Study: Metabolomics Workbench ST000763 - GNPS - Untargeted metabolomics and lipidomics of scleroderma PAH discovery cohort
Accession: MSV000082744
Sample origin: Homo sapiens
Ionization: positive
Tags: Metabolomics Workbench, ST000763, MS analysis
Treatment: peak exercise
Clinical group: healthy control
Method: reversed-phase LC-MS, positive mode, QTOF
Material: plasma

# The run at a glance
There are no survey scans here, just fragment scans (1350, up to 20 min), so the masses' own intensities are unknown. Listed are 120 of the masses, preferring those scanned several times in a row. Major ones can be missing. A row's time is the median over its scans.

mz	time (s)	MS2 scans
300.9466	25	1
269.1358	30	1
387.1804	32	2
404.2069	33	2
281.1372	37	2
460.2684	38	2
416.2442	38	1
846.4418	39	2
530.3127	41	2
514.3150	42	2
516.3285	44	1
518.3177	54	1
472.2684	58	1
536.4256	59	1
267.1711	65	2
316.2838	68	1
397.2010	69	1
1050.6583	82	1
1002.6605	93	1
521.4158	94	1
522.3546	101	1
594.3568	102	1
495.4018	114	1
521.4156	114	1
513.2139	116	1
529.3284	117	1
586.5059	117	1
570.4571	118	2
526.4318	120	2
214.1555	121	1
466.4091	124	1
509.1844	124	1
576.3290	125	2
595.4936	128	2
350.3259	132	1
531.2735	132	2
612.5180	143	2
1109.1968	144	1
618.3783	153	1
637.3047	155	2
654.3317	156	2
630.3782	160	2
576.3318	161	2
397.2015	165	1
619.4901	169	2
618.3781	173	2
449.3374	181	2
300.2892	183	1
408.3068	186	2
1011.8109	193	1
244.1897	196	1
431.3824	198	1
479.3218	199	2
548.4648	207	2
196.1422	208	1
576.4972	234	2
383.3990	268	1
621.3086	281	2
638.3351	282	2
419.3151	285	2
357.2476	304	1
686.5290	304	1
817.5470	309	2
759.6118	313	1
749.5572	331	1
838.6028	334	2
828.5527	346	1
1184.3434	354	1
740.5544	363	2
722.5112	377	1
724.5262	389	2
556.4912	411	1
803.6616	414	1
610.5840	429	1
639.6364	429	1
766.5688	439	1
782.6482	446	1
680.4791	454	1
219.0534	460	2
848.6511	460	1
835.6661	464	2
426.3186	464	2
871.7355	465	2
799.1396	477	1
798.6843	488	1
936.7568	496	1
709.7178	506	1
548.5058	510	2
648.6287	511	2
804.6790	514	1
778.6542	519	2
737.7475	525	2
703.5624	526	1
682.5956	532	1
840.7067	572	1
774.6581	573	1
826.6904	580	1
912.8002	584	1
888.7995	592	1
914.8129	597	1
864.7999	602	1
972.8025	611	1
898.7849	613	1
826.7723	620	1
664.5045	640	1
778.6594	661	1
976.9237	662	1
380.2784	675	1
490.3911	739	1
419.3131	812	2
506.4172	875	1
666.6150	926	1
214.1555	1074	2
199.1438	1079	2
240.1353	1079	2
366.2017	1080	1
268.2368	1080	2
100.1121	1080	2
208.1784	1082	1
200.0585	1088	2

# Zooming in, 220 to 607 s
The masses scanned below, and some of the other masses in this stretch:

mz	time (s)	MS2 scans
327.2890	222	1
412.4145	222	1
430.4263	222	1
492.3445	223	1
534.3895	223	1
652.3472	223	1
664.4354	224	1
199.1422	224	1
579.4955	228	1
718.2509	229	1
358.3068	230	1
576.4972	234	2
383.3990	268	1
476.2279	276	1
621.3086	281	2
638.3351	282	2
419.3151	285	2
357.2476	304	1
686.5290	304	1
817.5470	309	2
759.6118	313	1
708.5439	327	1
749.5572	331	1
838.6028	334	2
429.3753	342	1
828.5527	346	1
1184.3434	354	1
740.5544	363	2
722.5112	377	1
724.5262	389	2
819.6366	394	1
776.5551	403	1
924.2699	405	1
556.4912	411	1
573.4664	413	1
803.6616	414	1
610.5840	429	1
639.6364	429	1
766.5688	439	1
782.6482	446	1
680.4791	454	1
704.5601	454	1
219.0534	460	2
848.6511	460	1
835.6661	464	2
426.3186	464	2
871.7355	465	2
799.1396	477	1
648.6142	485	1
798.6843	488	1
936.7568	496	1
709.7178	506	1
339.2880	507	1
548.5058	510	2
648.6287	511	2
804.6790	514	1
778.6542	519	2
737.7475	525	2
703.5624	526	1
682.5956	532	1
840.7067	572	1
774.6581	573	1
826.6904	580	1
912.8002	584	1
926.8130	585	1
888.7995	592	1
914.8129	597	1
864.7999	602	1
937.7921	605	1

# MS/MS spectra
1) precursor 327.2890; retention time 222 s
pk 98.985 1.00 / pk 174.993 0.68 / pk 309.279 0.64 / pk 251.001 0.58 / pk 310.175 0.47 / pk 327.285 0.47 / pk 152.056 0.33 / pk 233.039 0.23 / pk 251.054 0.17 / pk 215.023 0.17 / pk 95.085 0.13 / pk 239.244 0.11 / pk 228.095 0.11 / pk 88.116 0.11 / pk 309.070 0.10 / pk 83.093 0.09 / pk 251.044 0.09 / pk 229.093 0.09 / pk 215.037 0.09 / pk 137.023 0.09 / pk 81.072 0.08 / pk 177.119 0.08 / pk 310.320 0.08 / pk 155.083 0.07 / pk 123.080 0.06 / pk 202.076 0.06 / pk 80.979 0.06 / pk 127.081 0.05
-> Mass differences fit H2O to 309.279. Fragments with one fitting formula: 95.085 C7H11+. No formula scored well. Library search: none.

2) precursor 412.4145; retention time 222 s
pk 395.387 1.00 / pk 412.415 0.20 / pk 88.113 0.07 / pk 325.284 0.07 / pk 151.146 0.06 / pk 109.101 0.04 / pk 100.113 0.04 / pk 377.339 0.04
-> Best ion formula, uncertain: C26H54NO2+. Another ion of the same compound would help confirm this. Confidence 0.90.
Peak formulas, by exact mass:
  395.387 C26H51O2+
  412.415 C26H54NO2+ precursor

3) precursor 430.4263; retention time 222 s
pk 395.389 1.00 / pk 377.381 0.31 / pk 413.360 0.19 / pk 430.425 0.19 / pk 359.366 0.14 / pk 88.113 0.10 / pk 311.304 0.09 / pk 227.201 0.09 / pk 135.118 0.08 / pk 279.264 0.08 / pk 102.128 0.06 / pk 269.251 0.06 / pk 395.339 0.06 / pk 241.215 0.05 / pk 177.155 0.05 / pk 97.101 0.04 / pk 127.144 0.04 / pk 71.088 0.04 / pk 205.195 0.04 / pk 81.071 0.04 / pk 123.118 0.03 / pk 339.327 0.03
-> C26H56NO3+; most likely C26H52O3 as [M+NH4]+. No structure assigned. Confidence 0.86. Class: Fatty Acyls. This scan alone may not settle the call.
Peak formulas, by exact mass:
  97.101 C7H13+
  205.195 C15H25+
  227.201 C14H27O2+
  359.366 C26H47+
  395.389 C26H51O2+
  430.425 C26H56NO3+ precursor
Structure candidates for C26H52O3 [M+NH4]+, most likely first:
  5% 18-hydroxyhexacosanoic acid, CCCCCCCCC(O)CCCCCCCCCCCCCCCCC(=O)O
  4% 17-hydroxyhexacosanoic acid, CCCCCCCCCC(O)CCCCCCCCCCCCCCCC(=O)O
  4% 16-hydroxyhexacosanoic acid, CCCCCCCCCCC(O)CCCCCCCCCCCCCCC(=O)O
  4% 20-hydroxyhexacosanoic acid, CCCCCCC(O)CCCCCCCCCCCCCCCCCCC(=O)O
  4% 9-hydroxyhexacosanoic acid, CCCCCCCCCCCCCCCCCC(O)CCCCCCCC(=O)O
  79% something else

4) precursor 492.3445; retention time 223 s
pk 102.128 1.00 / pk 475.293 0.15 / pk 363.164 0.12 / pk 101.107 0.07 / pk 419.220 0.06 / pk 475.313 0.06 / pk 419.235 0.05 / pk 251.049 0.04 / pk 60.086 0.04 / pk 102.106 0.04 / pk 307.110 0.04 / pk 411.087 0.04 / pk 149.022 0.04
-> Fragments with one fitting formula: 102.128 C6H16N+, 101.107 C5H13N2+. No formula scored well. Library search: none.

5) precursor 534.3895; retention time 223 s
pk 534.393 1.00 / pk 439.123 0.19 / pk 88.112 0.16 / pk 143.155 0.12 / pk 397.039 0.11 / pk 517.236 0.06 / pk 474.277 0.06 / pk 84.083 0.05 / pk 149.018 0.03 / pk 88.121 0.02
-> Fragments with one fitting formula: 143.155 C8H19N2+, 88.112 C5H14N+. No formula scored well. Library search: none.

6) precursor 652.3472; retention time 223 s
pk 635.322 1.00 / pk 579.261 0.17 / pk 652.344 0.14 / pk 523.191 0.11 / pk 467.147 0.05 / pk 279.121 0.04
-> Best ion formula, uncertain: C34H56NO7P2+.

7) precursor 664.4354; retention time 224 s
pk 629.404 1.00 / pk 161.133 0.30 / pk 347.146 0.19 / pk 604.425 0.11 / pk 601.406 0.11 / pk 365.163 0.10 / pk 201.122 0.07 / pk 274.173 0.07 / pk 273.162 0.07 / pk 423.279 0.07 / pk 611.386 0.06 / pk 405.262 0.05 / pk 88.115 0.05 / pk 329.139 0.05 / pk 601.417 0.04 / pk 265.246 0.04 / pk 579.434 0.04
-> Best ion formula, uncertain: C37H62NO9+. Confidence 0.64.
Peak formulas, by exact mass:
  161.133 C12H17+
  329.139 C19H21O5+
  405.262 C24H37O5+
  604.425 C35H58NO7+
  629.404 C37H57O8+

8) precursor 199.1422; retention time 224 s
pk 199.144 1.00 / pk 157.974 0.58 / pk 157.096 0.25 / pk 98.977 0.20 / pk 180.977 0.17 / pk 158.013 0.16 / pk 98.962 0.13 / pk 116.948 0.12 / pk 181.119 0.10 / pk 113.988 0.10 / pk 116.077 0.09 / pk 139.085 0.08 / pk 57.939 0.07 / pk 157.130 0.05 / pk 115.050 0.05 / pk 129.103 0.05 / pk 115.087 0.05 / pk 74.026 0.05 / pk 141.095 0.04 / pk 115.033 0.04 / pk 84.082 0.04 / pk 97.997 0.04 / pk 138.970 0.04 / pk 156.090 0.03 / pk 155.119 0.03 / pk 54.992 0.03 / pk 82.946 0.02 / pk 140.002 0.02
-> Mass differences fit C3H6 to 157.096. Fragments with one fitting formula: 155.119 C8H15N2O+, 115.050 C4H7N2O2+. No formula scored well. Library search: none.

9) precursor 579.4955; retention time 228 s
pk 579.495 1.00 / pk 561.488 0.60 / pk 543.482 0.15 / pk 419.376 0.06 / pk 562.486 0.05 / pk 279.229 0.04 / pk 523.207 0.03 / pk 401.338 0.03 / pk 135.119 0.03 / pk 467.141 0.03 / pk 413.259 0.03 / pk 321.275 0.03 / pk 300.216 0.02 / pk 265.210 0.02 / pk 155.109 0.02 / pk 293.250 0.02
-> Best ion formula, uncertain: C36H67O5+. This scan alone may not settle the call. Confidence 0.90.
Peak formulas, by exact mass:
  561.488 C36H65O4+
  579.495 C36H67O5+ precursor
Structure candidates for C36H66O5 [M+H]+, most likely first:
  8% CCCCCCC(O)CC=CCCCCCCCC(=O)OC(=O)CCCCCCCC=CCC(O)CCCCCC
  92% something else

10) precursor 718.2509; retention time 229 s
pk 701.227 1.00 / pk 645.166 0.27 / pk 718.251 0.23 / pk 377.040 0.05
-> Mass differences fit NH3 to 701.227. Formula candidates: C38H41ClN3O9+, score 0.15; C39H41N3NaO7S+, score 0.13. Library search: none.

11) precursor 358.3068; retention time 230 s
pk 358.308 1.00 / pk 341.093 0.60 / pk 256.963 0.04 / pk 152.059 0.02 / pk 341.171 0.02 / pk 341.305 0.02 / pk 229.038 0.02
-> Best ion formula, uncertain: C22H41NNaO+. Another ion of the same compound would help confirm this.

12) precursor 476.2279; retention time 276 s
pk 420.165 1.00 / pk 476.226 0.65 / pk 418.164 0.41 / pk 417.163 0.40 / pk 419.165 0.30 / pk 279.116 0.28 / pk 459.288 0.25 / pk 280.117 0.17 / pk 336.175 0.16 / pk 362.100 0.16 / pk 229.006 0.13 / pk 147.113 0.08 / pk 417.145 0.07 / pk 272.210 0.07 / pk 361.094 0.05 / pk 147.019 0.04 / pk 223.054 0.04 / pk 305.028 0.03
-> Mass differences fit C4H8 to 420.165. Fragments with one fitting formula: 147.113 C6H15N2O2+. No formula scored well. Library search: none.

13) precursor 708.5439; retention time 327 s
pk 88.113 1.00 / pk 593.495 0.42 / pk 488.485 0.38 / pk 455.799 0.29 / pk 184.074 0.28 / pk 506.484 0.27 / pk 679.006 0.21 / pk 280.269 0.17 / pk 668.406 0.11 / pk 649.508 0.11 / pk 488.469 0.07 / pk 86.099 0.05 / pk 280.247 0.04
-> Fragments with one fitting formula: 88.113 C5H14N+. Formula candidates: C38H80NO6P2+, score 0.36. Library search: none.

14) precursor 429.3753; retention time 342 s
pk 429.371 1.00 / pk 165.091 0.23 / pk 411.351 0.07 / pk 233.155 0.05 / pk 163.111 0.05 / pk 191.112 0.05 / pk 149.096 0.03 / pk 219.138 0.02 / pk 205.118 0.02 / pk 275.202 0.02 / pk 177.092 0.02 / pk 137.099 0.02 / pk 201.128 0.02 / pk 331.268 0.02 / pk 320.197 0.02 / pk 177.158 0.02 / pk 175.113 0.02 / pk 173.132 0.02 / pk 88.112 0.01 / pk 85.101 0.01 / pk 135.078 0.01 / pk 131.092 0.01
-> Fragments with one fitting formula: 173.132 C13H17+, 149.096 C10H13O+, 88.112 C5H14N+, 85.101 C6H13+. No formula scored well. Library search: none.

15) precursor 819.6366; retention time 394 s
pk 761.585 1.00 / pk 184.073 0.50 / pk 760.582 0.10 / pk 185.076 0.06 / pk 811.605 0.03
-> A weak lead: SM 43:6;O2, C48H87N2O6P, [M+H]+. Confidence 0.66.
Peak formulas, by exact mass:
  184.073 C5H15NO4P+
  761.585 C46H82O6P+

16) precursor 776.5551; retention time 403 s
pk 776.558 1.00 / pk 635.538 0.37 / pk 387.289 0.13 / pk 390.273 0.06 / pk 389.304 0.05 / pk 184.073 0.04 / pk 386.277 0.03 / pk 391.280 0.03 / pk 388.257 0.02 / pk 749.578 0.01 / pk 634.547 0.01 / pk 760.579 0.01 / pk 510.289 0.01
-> The ion is C45H79NO7P+.

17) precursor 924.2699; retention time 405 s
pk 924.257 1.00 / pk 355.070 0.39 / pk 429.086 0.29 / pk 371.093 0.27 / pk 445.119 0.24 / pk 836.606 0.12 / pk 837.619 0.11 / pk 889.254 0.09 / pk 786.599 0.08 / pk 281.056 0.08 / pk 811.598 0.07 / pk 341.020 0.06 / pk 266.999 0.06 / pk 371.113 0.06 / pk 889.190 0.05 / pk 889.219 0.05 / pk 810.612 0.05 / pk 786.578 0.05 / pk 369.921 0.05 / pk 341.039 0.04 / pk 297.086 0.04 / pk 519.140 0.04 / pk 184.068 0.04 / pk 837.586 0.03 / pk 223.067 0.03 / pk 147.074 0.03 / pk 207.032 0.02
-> Reads as siloxane background ion. This scan alone may not settle the call. Confidence 0.93.

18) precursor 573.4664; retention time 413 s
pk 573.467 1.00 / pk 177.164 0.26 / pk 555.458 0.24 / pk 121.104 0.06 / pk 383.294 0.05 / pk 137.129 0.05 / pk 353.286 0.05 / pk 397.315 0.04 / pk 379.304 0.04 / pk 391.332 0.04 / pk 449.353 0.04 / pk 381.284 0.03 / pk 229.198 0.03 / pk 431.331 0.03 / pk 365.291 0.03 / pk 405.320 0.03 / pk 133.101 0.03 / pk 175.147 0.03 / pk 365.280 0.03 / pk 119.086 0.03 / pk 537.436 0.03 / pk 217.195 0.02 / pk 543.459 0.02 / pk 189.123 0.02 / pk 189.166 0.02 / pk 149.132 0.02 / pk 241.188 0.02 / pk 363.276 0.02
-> Best ion formula, uncertain: C40H61O2+. Confidence 0.57. Class: Prenol lipids.
Peak formulas, by exact mass:
  119.086 C9H11+
  133.101 C10H13+
  149.132 C11H17+
  177.164 C13H21+
  217.195 C16H25+
  353.286 C25H37O+
  383.294 C26H39O2+
  431.331 C31H43O+
  543.459 C39H59O+
  555.458 C40H59O+
  573.467 C40H61O2+ precursor
Structure candidates for C40H60O2 [M+H]+, most likely first:
  16% Kitol, CC(C=CC1=C(C)CCCC1(C)C)=CC=CC1(C)C(C=C(C)C=CC2=C(C)CCCC2(C)C)C=C(C)C(CO)C1CO
  4% CC(C)=CCCC(C)CC=CC(C)=CC=CC(C)=CC=CC=C(C)C=CC=C(C)C=CC(O)C(C)(O)CCC=C(C)C
  80% something else

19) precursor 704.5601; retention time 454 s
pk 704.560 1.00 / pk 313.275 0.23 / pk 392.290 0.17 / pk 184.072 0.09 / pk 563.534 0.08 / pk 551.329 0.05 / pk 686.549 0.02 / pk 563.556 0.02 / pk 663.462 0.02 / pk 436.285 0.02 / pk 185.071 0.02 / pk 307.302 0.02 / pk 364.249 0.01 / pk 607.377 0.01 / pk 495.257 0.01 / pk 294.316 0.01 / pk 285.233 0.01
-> The ion is C39H79NO7P+. Confidence 0.96. Class: Glycerophospholipids. This scan alone may not settle the call.
Peak formulas, by exact mass:
  313.275 C19H37O3+
  364.249 C21H34NO4+
  436.285 C21H43NO6P+
  686.549 C39H77NO6P+
  704.560 C39H79NO7P+ precursor

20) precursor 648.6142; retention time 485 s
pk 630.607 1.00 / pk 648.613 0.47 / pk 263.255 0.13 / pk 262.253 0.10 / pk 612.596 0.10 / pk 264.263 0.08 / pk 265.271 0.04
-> Mass differences fit H2O to 630.607, 2 H2O to 612.596. No formula scored well. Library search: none.

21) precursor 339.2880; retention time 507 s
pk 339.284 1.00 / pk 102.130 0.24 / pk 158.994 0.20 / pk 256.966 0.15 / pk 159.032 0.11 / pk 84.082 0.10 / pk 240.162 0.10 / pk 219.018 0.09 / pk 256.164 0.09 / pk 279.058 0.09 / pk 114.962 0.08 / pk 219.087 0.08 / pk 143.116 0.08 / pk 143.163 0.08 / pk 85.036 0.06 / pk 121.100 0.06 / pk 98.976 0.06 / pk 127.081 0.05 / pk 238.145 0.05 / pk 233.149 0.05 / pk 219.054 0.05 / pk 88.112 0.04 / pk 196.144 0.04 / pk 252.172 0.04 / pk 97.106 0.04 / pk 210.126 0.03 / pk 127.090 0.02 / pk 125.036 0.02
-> Fragments with one fitting formula: 88.112 C5H14N+, 84.082 C5H10N+. No formula scored well. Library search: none.

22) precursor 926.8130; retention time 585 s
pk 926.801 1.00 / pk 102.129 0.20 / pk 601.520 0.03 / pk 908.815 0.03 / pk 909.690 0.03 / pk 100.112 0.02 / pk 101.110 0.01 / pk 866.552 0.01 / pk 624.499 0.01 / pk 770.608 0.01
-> Best ion formula, uncertain: C59H108NO6+. This scan alone may not settle the call.

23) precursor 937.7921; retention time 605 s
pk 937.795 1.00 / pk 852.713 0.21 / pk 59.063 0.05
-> Best ion formula, uncertain: C59H105N2O6+. Another ion of the same compound would help confirm this.

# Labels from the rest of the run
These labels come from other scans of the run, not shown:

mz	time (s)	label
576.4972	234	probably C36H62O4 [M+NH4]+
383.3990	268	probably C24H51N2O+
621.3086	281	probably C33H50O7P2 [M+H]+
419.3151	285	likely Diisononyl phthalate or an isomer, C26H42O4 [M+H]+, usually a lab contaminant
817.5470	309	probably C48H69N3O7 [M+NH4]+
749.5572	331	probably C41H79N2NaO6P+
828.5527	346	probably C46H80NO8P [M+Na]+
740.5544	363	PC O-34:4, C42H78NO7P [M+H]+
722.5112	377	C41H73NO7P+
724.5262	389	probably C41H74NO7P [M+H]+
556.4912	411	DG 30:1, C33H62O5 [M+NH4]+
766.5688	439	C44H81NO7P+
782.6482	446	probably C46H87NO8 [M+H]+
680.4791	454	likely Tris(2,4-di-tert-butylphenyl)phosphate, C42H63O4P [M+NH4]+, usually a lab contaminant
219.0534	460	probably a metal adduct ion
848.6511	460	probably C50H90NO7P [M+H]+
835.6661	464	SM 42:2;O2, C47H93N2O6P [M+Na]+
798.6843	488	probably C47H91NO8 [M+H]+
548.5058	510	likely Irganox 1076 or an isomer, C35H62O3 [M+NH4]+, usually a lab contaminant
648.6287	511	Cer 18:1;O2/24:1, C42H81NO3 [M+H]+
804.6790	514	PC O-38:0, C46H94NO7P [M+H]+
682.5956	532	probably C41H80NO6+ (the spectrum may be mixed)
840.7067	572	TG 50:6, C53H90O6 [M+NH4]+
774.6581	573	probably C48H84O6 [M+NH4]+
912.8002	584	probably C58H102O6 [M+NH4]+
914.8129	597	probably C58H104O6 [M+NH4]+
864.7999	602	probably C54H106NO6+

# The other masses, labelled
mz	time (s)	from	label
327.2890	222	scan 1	no label
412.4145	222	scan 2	tentatively C26H54NO2+
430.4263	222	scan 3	probably C26H52O3 [M+NH4]+
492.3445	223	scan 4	no label
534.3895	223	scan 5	no label
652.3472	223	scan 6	tentatively C34H56NO7P2+
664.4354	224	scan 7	tentatively C37H62NO9+
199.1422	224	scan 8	no label
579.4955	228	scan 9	tentatively C36H67O5+
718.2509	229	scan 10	no label
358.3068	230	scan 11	tentatively C22H41NNaO+
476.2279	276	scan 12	no label
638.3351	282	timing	probably [M+NH4]+ of the molecule that gives 621.3086 (C33H50O7P2)
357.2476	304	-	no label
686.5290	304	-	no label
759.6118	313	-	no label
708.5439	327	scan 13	no label
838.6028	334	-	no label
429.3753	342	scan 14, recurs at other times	no label (perhaps background, or a peak's tail)
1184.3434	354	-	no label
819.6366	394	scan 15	tentatively SM 43:6;O2, C48H87N2O6P [M+H]+
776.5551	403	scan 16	probably C45H79NO7P+
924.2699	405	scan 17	probably a siloxane background ion
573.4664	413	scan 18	tentatively C40H61O2+
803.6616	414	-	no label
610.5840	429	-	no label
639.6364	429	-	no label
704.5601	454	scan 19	probably C39H79NO7P+
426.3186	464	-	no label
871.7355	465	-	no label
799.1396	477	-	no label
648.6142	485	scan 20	no label
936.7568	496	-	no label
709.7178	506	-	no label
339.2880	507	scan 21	no label
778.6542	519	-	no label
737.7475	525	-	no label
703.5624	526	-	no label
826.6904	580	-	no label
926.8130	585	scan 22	tentatively C59H108NO6+
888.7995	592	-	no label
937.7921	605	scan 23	tentatively C59H105N2O6+

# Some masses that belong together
- At 281 s, 2 masses probably come from one molecule, C33H50O7P2: 621.3086 [M+H]+ and 638.3351 [M+NH4]+.